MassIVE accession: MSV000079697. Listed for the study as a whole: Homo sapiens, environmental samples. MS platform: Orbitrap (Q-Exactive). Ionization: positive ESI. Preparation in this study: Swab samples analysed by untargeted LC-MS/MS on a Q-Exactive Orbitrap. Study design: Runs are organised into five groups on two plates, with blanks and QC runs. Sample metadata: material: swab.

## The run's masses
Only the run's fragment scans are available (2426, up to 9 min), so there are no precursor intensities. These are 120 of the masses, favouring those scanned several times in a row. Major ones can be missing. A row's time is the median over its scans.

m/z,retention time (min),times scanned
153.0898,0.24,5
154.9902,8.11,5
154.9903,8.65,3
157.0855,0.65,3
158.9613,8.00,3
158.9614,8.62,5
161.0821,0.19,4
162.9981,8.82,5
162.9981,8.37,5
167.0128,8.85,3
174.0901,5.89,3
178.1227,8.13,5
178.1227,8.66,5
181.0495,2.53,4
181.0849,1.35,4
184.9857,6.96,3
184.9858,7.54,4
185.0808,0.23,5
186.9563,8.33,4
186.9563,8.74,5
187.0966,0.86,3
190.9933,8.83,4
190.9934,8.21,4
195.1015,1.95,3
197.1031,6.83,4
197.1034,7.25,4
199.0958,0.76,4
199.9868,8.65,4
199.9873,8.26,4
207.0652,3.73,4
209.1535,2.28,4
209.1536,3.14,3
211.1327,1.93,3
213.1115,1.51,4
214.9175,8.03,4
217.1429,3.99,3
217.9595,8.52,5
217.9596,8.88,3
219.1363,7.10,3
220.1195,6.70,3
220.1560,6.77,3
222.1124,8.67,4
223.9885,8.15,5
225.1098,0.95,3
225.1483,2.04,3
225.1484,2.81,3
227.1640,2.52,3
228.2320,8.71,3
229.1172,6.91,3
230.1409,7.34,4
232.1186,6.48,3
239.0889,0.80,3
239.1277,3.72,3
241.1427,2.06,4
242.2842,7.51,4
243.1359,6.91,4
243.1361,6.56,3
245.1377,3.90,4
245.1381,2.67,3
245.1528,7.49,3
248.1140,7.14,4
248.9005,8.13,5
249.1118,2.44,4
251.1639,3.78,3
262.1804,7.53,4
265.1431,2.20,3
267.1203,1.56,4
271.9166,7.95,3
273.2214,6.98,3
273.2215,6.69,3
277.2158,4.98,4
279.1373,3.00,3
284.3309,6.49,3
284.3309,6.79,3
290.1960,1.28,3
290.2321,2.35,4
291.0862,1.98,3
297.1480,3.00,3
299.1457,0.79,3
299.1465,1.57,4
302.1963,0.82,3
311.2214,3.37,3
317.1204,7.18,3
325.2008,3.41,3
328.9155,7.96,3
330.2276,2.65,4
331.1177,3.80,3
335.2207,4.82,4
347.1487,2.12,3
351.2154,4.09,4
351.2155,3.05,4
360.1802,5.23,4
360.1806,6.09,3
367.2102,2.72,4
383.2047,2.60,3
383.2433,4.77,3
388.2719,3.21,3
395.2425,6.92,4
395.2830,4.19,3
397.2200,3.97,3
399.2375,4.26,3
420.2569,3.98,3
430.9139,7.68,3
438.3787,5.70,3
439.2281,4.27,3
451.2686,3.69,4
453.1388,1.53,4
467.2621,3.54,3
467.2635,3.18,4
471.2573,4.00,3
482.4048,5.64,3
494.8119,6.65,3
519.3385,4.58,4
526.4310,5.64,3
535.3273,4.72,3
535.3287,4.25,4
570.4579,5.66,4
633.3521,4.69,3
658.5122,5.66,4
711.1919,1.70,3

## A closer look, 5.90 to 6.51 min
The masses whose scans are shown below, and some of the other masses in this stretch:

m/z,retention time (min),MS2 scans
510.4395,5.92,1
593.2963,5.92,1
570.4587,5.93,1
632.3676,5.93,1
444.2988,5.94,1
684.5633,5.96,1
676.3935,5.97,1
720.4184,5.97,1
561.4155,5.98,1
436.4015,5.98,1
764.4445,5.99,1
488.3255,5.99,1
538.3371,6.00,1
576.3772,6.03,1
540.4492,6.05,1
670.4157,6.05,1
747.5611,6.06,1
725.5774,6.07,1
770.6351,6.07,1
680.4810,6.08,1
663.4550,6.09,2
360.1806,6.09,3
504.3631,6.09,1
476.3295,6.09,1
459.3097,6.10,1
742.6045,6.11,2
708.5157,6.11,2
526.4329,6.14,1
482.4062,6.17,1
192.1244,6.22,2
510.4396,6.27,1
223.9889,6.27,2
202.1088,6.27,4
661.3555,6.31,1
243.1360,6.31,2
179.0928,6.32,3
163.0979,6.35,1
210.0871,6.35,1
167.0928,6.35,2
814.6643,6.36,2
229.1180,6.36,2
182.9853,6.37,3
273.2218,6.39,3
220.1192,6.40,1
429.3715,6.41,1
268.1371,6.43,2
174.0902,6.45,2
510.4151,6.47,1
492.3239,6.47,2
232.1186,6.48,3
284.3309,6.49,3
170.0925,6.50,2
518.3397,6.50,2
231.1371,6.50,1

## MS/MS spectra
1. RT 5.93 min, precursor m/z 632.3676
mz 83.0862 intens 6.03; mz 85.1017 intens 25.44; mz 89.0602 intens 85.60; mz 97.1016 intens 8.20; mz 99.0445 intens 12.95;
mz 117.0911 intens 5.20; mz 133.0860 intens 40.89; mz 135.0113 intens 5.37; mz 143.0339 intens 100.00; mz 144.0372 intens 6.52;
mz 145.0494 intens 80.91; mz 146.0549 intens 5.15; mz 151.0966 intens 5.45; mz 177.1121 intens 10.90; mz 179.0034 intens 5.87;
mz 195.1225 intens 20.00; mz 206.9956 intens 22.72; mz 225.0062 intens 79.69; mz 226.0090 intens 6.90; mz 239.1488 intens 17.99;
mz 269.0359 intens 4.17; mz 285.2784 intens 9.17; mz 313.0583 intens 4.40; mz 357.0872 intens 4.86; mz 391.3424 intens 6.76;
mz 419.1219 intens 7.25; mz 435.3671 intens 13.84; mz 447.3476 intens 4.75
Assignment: By mass alone: 133.0860 C6H13O3+, 99.0445 C5H7O2+, 97.1016 C7H13+, 89.0602 C4H9O2+, 85.1017 C6H13+.

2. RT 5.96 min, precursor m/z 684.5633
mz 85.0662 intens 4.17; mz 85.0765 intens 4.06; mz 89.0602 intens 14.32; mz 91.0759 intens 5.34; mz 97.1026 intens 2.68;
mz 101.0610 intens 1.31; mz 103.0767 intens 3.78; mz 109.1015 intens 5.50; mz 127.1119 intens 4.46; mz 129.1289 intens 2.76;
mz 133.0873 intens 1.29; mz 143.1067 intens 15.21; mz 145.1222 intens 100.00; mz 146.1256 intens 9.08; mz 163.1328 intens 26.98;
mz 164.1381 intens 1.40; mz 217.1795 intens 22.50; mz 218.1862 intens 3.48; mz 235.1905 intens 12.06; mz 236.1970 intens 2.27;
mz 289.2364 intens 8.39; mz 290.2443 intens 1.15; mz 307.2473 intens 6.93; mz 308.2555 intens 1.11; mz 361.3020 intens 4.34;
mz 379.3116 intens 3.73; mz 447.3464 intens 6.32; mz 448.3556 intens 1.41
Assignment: Assigned ions: 163.1328 C8H19O3+, 145.1222 C8H17O2+. Tentative composition C36H78NO10+. Estimated probability 0.59.
Structure candidates for C36H74O10 [M+NH4]+, most likely first:
  0.22 OCCCCOCCCCOCCCCOCCCCOCCCCOCCCCOCCCCOCCCCOCCCCO
  0.78 other

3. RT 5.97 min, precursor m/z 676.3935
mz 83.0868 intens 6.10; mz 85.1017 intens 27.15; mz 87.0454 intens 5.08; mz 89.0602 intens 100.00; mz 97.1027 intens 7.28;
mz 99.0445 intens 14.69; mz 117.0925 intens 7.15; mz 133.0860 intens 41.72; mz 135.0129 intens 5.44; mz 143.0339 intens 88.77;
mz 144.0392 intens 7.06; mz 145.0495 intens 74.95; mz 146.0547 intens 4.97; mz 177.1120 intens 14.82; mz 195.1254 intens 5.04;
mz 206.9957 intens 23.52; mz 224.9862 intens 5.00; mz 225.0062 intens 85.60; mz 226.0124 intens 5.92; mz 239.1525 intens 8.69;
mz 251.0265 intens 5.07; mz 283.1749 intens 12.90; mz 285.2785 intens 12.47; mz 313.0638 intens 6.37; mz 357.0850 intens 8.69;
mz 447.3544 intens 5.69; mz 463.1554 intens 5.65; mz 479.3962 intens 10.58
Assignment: By mass alone: 133.0860 C6H13O3+, 99.0445 C5H7O2+, 89.0602 C4H9O2+, 85.1017 C6H13+.

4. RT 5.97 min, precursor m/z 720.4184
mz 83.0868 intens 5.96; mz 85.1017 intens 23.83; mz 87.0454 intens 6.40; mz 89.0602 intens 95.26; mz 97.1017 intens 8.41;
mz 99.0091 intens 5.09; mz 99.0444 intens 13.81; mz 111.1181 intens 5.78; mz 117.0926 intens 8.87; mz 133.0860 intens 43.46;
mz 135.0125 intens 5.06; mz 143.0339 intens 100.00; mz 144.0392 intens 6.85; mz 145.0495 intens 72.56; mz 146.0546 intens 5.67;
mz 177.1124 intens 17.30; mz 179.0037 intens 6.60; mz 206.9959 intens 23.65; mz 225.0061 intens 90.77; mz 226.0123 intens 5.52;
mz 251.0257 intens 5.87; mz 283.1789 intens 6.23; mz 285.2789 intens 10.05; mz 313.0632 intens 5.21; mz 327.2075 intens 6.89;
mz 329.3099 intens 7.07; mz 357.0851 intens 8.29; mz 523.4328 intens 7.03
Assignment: By mass alone: 133.0860 C6H13O3+, 99.0444 C5H7O2+, 97.1017 C7H13+, 89.0602 C4H9O2+, 85.1017 C6H13+.

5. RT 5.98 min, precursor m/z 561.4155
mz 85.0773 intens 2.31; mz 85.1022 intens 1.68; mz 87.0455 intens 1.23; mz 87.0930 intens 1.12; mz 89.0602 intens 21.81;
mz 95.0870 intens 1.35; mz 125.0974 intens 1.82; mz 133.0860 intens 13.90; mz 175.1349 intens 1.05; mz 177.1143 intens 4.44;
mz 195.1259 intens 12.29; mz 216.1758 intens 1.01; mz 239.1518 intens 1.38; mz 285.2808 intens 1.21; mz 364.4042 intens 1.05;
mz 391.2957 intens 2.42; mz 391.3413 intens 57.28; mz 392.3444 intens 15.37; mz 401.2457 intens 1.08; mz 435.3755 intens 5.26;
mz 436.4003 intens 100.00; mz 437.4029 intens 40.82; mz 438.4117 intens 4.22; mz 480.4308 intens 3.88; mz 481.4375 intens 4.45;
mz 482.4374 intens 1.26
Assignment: By mass alone: 133.0860 C6H13O3+, 89.0602 C4H9O2+.

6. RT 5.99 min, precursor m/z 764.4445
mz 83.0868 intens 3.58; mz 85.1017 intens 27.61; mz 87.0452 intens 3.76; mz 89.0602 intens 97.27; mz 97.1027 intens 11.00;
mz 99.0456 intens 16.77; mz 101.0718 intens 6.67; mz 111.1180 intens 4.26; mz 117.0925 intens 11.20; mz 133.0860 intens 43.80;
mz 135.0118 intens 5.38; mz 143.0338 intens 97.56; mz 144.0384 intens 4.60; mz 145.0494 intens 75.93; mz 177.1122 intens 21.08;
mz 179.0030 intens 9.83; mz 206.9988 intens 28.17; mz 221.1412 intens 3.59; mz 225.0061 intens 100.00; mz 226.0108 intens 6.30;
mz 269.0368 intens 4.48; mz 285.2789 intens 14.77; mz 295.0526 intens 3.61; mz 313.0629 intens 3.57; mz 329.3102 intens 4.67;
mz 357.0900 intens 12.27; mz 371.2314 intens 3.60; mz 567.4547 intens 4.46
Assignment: By mass alone: 133.0860 C6H13O3+, 89.0602 C4H9O2+, 85.1017 C6H13+.

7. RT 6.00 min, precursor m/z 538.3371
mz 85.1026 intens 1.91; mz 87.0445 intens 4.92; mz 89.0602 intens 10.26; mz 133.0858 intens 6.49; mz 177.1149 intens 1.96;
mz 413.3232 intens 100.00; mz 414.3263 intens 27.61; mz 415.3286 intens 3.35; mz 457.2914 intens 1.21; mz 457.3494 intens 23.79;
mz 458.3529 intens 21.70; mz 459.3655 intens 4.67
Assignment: By mass alone: 133.0858 C6H13O3+, 89.0602 C4H9O2+.

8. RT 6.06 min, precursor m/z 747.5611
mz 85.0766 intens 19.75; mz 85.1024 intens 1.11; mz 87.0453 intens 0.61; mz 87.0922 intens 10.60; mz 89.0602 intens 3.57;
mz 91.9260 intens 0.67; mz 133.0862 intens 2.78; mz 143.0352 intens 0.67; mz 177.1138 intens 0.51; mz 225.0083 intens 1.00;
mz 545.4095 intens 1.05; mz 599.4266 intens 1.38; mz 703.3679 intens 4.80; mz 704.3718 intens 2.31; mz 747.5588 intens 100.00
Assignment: Tentative composition C39H80NaO11+. This ion alone may not settle the call.

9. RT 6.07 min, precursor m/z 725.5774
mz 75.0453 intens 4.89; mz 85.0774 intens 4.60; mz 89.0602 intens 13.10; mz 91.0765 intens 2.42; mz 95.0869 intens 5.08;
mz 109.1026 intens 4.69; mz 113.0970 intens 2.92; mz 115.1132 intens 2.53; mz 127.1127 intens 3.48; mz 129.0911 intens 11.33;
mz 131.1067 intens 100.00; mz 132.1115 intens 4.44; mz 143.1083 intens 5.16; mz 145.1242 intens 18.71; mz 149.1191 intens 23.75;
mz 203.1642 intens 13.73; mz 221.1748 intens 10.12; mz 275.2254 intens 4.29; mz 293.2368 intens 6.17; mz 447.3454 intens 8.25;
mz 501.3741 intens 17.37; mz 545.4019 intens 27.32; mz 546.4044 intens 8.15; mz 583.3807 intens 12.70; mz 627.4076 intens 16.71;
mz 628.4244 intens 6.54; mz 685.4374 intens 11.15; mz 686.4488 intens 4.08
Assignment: Tentative composition C39H81O11+. This ion alone may not settle the call. Estimated probability 0.63.

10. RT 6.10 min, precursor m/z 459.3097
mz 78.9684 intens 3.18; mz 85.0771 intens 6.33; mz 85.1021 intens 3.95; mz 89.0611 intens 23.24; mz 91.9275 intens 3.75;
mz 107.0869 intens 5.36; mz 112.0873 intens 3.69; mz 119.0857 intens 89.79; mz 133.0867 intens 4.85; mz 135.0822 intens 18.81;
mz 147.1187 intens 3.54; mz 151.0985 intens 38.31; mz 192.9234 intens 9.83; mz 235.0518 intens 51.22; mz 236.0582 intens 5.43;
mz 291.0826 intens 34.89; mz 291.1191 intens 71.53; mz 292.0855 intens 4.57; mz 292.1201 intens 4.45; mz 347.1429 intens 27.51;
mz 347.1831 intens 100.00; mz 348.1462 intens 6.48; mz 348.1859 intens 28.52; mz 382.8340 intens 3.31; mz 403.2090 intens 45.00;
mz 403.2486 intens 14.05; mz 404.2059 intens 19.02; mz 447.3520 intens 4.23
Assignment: Precursor loses C4H8 to 403.2486. By mass alone: 119.0857 C9H11+.

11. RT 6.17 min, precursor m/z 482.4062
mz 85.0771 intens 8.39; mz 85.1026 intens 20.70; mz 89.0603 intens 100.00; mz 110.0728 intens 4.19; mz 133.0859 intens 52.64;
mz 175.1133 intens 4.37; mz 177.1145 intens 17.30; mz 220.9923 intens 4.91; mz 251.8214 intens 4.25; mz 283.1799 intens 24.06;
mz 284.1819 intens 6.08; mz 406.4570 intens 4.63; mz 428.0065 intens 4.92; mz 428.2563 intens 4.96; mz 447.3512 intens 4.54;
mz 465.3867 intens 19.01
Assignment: C25H56NO7+; most likely C25H52O7 as [M+NH4]+. No structure assigned. This scan alone may not settle the call. Estimated probability 0.76.
Structure candidates for C25H52O7 [M+NH4]+, most likely first:
  0.20 CCCCCCCCCCCCCOCCOCCOCCOCCOCCOCCO
  0.04 CCCCCCCCCCCC(C)OCCOCCOCCOCCOCCOCCO (in silico)
  0.76 other

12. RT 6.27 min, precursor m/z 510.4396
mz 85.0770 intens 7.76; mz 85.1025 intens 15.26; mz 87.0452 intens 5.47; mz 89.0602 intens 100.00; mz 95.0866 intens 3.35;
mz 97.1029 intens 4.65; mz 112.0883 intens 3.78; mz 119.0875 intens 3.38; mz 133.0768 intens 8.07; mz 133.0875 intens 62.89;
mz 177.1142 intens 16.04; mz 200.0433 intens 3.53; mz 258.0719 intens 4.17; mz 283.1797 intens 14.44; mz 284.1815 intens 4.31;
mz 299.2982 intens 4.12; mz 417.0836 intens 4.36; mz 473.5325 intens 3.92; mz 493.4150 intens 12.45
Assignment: Precursor loses NH3 to 493.4150. By mass alone: 89.0602 C4H9O2+.

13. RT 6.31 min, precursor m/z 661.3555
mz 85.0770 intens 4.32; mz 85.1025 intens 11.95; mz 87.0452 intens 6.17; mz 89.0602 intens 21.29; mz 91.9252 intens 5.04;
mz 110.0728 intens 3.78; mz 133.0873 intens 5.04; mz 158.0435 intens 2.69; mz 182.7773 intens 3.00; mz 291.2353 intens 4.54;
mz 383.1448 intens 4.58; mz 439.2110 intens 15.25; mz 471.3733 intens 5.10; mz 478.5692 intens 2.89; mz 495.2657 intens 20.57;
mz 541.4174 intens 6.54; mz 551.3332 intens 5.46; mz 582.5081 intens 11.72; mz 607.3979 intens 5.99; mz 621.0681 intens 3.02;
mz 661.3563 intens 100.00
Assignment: Fragment formulas: 439.2110 C24H32NaO6+, 89.0602 C4H9O2+. Tentative composition C34H54NaO11+.

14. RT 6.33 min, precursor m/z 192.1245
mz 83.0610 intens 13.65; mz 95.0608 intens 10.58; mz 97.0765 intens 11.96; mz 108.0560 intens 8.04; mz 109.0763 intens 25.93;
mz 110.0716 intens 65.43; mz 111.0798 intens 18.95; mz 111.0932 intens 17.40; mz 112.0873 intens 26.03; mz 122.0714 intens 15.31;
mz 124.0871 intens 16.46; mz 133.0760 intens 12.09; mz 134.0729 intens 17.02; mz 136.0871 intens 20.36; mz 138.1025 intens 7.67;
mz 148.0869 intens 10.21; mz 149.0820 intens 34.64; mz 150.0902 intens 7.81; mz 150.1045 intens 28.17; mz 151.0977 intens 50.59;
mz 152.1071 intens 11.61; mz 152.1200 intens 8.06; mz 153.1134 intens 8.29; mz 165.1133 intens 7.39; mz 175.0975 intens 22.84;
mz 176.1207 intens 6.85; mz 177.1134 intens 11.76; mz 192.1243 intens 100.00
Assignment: Composition C9H14N5+; not identified further. Estimated probability 0.96.

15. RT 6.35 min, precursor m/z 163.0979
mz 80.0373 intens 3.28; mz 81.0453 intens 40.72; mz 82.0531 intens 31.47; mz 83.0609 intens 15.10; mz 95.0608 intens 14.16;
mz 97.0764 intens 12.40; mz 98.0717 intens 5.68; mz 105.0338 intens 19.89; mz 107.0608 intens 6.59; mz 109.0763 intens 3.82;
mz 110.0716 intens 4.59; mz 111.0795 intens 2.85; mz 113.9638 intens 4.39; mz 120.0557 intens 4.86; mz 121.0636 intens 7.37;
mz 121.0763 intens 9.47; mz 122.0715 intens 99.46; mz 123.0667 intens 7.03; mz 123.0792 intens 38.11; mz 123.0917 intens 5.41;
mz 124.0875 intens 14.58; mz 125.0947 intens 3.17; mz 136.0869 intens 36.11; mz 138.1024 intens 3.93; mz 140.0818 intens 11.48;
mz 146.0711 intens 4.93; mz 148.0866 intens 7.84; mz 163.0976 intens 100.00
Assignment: Composition C8H11N4+; not identified further. Estimated probability 1.00.

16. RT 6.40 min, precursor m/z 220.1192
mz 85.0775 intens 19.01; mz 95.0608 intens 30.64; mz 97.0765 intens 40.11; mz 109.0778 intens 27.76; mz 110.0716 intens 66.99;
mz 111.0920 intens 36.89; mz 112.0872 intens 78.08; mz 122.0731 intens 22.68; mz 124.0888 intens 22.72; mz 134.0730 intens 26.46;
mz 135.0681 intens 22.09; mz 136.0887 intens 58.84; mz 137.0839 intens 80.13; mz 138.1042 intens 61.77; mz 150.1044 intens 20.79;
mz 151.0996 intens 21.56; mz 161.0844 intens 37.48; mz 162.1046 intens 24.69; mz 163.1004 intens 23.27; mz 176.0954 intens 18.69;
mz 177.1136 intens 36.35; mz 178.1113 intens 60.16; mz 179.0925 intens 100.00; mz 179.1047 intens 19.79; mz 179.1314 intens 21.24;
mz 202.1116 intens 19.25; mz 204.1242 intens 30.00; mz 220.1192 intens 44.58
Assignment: Fragments: 179.0925 C8H11N4O+, 112.0872 C5H10N3+, 110.0716 C5H8N3+, 97.0765 C5H9N2+. Tentative composition C10H14N5O+. Estimated probability 0.69.

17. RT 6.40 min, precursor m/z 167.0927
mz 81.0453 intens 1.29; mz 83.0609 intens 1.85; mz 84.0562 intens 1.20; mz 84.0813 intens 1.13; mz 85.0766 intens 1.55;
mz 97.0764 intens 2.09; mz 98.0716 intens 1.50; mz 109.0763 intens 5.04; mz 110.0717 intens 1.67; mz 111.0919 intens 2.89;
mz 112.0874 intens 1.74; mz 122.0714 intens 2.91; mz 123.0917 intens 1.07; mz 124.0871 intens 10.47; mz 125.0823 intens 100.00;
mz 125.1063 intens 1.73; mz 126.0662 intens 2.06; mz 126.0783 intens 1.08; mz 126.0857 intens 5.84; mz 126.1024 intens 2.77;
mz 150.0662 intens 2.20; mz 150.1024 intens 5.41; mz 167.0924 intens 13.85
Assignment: C7H11N4O+; most likely C7H10N4O as [M+H]+. No structure assigned. Estimated probability 0.95. Class: Organonitrogen compounds.
Structure candidates for C7H10N4O [M+H]+, most likely first:
  0.06 CC(=O)Nc1nc(C)nc(C)n1 (in silico)
  0.05 CC(=O)Nc1nnc(C)c(C)n1 (in silico)
  0.04 N-[6-(methylamino)pyrimidin-4-yl]acetamide, CNc1cc(NC(C)=O)ncn1
  0.85 other

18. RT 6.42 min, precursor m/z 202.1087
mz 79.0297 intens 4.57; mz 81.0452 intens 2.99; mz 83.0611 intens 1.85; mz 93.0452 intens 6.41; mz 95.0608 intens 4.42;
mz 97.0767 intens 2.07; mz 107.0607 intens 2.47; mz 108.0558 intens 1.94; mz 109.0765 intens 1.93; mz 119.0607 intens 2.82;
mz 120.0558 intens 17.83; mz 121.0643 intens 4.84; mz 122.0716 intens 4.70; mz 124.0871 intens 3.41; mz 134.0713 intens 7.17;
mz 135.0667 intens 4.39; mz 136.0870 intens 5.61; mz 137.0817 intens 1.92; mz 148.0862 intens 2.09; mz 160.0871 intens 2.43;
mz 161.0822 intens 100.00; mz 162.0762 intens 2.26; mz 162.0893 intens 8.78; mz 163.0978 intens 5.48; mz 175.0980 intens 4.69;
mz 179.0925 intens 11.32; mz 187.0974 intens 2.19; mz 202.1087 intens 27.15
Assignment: Peaks explained: 161.0822 C8H9N4+, 134.0713 C7H8N3+, 120.0558 C6H6N3+, 93.0452 C5H5N2+. Composition C10H12N5+; not identified further. Estimated probability 0.99.

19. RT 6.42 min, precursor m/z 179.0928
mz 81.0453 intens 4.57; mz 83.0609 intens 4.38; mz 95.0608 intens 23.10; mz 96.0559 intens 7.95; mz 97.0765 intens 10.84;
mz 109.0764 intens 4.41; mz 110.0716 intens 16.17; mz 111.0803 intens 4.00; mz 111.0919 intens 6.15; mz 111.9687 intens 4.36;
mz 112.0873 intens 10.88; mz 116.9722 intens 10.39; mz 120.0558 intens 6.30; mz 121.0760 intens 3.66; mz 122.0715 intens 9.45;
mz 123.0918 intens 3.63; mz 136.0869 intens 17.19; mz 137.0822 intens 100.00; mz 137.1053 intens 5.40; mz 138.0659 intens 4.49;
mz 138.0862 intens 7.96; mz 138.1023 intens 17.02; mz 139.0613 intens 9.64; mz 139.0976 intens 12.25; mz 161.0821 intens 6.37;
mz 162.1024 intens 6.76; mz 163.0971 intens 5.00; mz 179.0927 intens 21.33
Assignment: Precursor loses C2H2O to 137.0822, HNCO to 136.0869. C8H11N4O+; most likely C8H10N4O as [M+H]+. No structure assigned. Estimated probability 0.83.

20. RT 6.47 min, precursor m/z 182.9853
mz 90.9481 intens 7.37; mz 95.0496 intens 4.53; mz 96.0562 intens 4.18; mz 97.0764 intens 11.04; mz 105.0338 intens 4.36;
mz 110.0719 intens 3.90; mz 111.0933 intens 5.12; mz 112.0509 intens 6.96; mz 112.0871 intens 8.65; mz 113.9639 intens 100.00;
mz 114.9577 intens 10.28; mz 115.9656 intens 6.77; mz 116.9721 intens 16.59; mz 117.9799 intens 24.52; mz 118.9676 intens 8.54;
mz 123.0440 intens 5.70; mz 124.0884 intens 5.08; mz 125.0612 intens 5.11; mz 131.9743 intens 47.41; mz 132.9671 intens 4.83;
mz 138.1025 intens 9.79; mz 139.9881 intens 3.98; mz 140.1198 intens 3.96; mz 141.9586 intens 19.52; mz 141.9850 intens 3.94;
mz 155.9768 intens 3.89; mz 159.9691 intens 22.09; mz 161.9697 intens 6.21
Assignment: Reads as inorganic or metal-containing ion. Estimated probability 0.80.

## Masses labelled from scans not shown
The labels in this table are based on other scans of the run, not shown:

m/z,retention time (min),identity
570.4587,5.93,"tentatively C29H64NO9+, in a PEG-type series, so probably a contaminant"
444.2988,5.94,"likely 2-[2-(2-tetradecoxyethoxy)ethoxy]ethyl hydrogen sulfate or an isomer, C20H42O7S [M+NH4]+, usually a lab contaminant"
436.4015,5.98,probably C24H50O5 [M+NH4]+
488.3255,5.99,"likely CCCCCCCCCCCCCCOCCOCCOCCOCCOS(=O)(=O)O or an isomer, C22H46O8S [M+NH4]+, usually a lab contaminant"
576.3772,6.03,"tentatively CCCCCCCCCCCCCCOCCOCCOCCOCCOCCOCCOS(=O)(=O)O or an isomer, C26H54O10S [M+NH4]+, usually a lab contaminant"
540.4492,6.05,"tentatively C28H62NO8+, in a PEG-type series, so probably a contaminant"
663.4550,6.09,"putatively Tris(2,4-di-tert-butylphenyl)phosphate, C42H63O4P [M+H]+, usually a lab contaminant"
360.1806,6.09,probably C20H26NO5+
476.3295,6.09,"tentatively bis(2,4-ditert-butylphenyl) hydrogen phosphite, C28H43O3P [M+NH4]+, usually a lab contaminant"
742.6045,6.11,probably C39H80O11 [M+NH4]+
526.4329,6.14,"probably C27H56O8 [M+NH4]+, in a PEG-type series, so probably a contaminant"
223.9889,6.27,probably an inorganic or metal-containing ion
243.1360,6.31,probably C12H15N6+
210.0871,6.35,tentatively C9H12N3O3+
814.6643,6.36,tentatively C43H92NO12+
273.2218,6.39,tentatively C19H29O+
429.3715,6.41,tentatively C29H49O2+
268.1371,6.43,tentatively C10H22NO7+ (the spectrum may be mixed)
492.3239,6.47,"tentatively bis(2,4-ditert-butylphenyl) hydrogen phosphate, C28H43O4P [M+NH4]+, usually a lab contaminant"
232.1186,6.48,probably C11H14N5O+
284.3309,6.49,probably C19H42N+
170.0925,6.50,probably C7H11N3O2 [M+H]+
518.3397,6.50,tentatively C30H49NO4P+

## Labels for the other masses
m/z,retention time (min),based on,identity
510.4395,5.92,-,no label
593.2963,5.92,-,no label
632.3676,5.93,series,"probably a PEG-type polymer or detergent, in a series with steps of C2H4O"
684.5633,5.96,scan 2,tentatively C36H78NO10+
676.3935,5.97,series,"probably a PEG-type polymer or detergent, in a series with steps of C2H4O"
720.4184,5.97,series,"probably a PEG-type polymer or detergent, in a series with steps of C2H4O"
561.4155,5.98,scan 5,no label
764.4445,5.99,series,"probably a PEG-type polymer or detergent, in a series with steps of C2H4O"
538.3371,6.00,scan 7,no label
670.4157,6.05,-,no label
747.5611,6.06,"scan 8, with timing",probably [M+Na]+ of the molecule that gives 742.6045 (C39H80O11)
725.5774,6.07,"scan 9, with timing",probably [M+H]+ of the molecule that gives 742.6045 (C39H80O11)
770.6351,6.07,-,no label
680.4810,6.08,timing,"probably [M+NH4]+ of the molecule that gives 663.4550 (putatively Tris(2,4-di-tert-butylphenyl)phosphate), usually a lab contaminant"
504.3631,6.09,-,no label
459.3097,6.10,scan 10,no label
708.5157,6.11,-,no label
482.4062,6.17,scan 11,"probably C25H52O7 [M+NH4]+, in a PEG-type series, so probably a contaminant"
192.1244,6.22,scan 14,C9H14N5+
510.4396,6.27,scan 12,no label
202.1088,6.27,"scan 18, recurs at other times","C10H12N5+ (perhaps background, or a peak's tail)"
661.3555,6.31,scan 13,tentatively C34H54NaO11+
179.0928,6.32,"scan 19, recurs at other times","probably C8H10N4O [M+H]+ (perhaps background, or a peak's tail)"
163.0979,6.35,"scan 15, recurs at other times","C8H11N4+ (perhaps background, or a peak's tail)"
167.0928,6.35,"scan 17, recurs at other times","probably C7H10N4O [M+H]+ (perhaps background, or a peak's tail)"
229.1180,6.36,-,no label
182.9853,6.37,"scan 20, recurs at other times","probably an inorganic or metal-containing ion (perhaps background, or a peak's tail)"
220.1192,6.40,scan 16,tentatively C10H14N5O+
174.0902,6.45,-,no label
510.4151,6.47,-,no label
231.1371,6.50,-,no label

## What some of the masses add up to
- At 6.09 min, 2 masses probably come from one molecule, putatively Tris(2,4-di-tert-butylphenyl)phosphate (C42H63O4P), usually a lab contaminant: 663.4550 [M+H]+ and 680.4810 [M+NH4]+.
- At 6.11 min, 3 masses probably come from one molecule, C39H80O11: 742.6045 [M+NH4]+, 725.5774 [M+H]+ and 747.5611 [M+Na]+.